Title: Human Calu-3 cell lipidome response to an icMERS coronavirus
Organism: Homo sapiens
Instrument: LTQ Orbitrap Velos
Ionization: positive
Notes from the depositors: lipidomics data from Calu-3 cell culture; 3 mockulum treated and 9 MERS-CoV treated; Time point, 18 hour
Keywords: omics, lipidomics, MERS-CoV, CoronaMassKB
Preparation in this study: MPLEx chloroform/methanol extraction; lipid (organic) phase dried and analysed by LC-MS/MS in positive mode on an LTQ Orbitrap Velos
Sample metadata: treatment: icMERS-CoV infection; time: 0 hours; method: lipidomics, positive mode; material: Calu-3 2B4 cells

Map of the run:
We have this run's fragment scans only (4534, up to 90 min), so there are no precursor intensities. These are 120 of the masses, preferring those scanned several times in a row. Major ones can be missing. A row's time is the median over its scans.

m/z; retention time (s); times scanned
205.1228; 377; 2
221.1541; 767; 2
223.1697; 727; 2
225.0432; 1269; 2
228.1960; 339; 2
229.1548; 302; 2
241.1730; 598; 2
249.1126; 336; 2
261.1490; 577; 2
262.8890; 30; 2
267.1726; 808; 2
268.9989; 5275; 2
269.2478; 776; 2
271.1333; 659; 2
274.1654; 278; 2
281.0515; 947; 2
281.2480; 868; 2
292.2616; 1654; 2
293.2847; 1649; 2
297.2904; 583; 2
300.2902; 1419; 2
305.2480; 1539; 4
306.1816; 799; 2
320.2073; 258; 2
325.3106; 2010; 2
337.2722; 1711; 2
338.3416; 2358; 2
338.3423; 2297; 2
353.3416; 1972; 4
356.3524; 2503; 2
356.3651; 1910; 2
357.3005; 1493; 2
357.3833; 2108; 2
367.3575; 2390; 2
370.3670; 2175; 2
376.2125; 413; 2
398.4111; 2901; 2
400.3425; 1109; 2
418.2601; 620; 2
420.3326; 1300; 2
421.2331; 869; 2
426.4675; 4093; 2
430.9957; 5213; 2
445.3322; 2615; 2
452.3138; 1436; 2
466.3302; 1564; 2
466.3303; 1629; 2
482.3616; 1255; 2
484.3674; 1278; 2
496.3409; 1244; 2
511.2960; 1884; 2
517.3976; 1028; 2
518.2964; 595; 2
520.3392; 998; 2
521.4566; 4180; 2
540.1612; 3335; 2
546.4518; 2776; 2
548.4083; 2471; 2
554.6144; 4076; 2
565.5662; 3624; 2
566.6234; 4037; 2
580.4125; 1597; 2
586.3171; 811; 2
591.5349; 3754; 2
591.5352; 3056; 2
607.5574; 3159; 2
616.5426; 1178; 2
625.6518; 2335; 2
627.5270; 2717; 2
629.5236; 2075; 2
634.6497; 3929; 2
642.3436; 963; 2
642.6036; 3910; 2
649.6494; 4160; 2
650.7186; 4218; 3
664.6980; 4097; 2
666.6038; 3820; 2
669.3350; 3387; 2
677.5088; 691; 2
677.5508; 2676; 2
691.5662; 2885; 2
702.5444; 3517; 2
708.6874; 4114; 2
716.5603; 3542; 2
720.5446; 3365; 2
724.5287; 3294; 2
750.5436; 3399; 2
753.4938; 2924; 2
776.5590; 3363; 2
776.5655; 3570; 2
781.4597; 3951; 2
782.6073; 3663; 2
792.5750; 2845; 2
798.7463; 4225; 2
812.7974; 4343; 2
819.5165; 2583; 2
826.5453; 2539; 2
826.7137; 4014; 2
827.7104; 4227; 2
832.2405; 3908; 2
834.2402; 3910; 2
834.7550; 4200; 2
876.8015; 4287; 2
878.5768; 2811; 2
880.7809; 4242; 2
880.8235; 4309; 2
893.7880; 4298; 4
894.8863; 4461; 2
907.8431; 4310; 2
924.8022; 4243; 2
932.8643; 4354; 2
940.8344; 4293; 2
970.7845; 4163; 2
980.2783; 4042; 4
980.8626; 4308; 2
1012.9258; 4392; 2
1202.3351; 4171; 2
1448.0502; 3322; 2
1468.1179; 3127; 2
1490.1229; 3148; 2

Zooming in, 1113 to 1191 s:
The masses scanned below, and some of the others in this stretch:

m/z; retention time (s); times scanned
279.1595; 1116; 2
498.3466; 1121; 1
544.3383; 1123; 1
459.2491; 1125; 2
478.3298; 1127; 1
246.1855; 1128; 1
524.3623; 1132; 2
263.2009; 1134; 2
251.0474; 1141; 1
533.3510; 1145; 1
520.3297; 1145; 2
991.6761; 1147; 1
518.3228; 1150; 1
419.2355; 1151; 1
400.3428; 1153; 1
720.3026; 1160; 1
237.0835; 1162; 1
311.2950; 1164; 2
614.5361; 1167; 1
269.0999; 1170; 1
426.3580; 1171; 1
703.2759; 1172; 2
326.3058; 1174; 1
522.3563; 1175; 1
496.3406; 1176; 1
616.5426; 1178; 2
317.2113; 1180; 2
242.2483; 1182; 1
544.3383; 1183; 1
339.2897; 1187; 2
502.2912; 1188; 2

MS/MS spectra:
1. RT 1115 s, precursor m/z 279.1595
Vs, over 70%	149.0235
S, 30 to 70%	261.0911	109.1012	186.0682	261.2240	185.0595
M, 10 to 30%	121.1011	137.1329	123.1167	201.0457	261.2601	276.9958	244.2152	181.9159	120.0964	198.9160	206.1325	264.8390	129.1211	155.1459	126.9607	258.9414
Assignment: Likely formula C16H22O4 ([M+H]+, ion C16H23O4+).

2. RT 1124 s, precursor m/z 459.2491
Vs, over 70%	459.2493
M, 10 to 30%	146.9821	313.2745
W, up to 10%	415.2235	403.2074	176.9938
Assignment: Tentatively C=COP(=O)(O)OCC(O)COC(=O)CCCCCCCCCCCCCCC or a related isomer (C21H41O7P, [M+Na]+). (p = 0.51).
Fragment ions: m/z 459.2493 C21H41NaO7P+ precursor | m/z 313.2745 C19H37O3+ | m/z 146.9821 C2H5NaO4P+
Structure candidates for C21H41O7P [M+Na]+, most likely first: C=COP(=O)(O)OCC(O)COC(=O)CCCCCCCCCCCCCCC: 25% | CCCCCCCCCCCCCCCC(=O)OCC(O)COP1(=O)OCCO1 (in silico): 10% | not listed: 65%

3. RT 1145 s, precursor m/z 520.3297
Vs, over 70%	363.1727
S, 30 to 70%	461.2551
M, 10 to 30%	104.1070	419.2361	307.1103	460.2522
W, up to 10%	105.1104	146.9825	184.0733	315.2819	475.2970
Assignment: Losses from the precursor: C3H9N to 461.2551. Small ions: 104.1070 C5H14NO+.

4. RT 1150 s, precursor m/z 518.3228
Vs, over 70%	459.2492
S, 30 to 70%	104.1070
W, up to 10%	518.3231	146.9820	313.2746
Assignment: Likely the lipid LPC 16:0 (C24H50NO7P, [M+Na]+). (p = 0.73).
Fragment ions: m/z 518.3231 C24H50NNaO7P+ precursor | m/z 459.2492 C21H41NaO7P+ | m/z 313.2746 C19H37O3+ | m/z 146.9820 C2H5NaO4P+ | m/z 104.1070 C5H14NO+

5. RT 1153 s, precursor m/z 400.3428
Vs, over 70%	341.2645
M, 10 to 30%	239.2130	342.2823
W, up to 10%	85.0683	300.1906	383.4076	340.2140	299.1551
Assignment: Composition C23H46NO4+; not identified further. Some main peaks are unassigned, so the spectrum may be mixed.

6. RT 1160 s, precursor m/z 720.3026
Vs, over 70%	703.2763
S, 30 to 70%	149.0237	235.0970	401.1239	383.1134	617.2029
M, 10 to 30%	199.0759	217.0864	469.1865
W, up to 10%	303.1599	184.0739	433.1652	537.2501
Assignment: Best ion formula, uncertain: C39H46NO12+. (p = 0.69).
Fragment ions: m/z 703.2763 C39H43O12+ | m/z 617.2029 C34H33O11+ | m/z 469.1865 C26H29O8+ | m/z 433.1652 C26H25O6+ | m/z 401.1239 C21H21O8+ | m/z 383.1134 C21H19O7+ | m/z 303.1599 C18H23O4+ | m/z 235.0970 C13H15O4+ | m/z 217.0864 C13H13O3+ | m/z 199.0759 C13H11O2+ | m/z 149.0237 C8H5O3+

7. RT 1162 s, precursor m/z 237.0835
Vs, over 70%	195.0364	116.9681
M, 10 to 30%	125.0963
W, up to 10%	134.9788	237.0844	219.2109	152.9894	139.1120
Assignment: Reads as inorganic or metal-containing ion. (p = 0.93)

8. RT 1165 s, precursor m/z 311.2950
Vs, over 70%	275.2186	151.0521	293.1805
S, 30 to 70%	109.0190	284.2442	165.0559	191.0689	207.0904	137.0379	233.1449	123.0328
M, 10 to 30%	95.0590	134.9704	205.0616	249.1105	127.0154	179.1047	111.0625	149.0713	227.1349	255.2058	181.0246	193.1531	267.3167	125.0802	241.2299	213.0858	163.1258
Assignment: Best ion formula, uncertain: C20H39O2+. Some main peaks are unassigned, so the spectrum may be mixed.

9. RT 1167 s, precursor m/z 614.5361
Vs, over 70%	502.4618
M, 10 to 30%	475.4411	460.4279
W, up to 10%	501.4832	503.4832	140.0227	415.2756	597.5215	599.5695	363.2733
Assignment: Best ion formula, uncertain: C36H72NO6+. This scan alone may not settle the call. (p = 0.70).
Fragment ions: m/z 503.4832 C34H63O2+ | m/z 502.4618 C33H60NO2+

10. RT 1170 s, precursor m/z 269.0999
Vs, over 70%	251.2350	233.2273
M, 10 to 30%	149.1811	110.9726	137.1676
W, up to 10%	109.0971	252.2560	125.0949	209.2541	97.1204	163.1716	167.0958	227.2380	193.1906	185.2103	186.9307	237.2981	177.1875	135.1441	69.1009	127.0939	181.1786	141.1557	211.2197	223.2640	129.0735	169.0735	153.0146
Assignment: Best ion formula, uncertain: C17H17OS+. This scan alone may not settle the call. Some main peaks are unassigned, so the spectrum may be mixed.

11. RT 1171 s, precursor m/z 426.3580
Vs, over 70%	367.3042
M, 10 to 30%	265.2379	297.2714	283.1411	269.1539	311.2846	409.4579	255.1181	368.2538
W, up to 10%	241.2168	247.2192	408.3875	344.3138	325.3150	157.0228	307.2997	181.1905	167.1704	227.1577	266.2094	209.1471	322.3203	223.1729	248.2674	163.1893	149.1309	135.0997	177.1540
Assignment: Best ion formula, uncertain: C25H48NO4+. This scan alone may not settle the call.

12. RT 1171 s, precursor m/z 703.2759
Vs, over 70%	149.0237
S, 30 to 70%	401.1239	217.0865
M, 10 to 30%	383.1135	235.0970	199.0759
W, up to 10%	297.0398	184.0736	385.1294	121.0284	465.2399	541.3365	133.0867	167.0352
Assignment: Formula candidates: C39H43O12+, score 0.72. If right, neutral C39H42O12, [M+H]+. Assuming C39H43O12+: fragments: 401.1239 C21H21O8+, 383.1135 C21H19O7+, 297.0398 C16H9O6+, 235.0970 C13H15O4+, 217.0865 C13H13O3+, 199.0759 C13H11O2+, 149.0237 C8H5O3+.

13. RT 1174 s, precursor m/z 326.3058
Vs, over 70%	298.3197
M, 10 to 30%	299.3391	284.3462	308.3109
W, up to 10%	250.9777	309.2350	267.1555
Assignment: Composition C20H40NO2+; not identified further. Some main peaks are unassigned, so the spectrum may be mixed.

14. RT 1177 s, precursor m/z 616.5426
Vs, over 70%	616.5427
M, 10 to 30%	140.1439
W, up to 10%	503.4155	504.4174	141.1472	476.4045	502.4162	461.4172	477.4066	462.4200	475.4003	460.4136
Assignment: Best ion formula, uncertain: C36H72NO6+. What was isolated is the M+2 isotope of that ion.

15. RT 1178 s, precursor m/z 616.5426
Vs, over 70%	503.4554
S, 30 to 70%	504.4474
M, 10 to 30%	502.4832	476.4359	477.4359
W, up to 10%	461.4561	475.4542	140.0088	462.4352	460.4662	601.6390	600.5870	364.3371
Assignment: Best ion formula, uncertain: C36H72NO6+. What was isolated is the M+2 isotope of that ion. (p = 0.60)

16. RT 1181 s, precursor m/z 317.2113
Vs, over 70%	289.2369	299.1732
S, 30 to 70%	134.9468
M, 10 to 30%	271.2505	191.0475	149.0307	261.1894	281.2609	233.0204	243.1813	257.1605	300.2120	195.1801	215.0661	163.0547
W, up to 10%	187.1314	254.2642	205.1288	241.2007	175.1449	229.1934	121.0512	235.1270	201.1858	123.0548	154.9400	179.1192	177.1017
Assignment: Composition C20H29O3+; not identified further. This scan alone may not settle the call.

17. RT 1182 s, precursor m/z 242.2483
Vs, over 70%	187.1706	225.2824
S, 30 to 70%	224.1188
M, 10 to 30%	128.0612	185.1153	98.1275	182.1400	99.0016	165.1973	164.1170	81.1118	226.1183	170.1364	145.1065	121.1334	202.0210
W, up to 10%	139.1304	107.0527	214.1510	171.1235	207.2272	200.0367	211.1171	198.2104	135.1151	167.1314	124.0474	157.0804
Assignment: Best ion formula, uncertain: C15H32NO+. This scan alone may not settle the call. Some main peaks are unassigned, so the spectrum may be mixed.

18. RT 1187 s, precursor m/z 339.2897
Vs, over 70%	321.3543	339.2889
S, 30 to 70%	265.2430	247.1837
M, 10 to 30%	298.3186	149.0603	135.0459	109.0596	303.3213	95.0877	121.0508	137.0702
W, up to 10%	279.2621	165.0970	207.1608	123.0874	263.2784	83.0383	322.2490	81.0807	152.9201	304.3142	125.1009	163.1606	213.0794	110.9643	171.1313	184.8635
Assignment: Composition C21H39O3+; not identified further. This scan alone may not settle the call. Some main peaks are unassigned, so the spectrum may be mixed.

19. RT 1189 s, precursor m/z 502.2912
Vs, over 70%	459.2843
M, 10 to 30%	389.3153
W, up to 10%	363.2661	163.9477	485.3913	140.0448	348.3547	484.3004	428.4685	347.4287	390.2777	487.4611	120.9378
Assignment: Likely formula C23H46NO7P ([M+Na]+, ion C23H46NNaO7P+). This scan alone may not settle the call. (p = 0.92).
Fragment ions: m/z 459.2843 C22H45NaO6P+ | m/z 363.2661 C19H40O4P+

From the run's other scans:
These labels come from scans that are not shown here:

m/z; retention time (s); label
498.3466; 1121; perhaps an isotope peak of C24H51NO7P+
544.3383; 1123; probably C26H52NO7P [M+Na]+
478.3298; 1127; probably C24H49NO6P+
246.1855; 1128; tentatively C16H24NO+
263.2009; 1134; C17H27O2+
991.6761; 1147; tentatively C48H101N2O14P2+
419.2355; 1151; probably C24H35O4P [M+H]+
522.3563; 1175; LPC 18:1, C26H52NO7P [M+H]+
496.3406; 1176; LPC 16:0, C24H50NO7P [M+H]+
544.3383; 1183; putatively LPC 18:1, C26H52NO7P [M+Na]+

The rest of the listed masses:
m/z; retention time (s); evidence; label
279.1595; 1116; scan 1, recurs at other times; probably C16H22O4 [M+H]+ (perhaps background, or a peak's tail)
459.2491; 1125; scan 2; tentatively C=COP(=O)(O)OCC(O)COC(=O)CCCCCCCCCCCCCCC or an isomer, C21H41O7P [M+Na]+
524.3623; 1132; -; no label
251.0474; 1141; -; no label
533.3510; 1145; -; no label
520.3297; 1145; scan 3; no label
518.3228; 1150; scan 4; likely LPC 16:0, C24H50NO7P [M+Na]+
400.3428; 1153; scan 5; probably C23H46NO4+ (the spectrum may be mixed)
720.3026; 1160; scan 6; tentatively C39H46NO12+
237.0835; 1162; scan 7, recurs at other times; probably an inorganic or metal-containing ion (perhaps background, or a peak's tail)
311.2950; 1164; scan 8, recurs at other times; tentatively C20H39O2+ (the spectrum may be mixed) (perhaps background, or a peak's tail)
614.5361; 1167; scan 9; tentatively C36H72NO6+
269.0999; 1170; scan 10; tentatively C17H17OS+ (the spectrum may be mixed)
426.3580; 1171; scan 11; tentatively C25H48NO4+
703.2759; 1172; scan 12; no label
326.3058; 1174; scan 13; probably C20H40NO2+ (the spectrum may be mixed)
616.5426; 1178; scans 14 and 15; perhaps an isotope peak of C36H72NO6+
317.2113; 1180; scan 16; probably C20H29O3+
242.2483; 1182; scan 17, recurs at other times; tentatively C15H32NO+ (the spectrum may be mixed) (perhaps background, or a peak's tail)
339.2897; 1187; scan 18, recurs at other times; probably C21H39O3+ (the spectrum may be mixed) (perhaps background, or a peak's tail)
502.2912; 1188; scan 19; probably C23H46NO7P [M+Na]+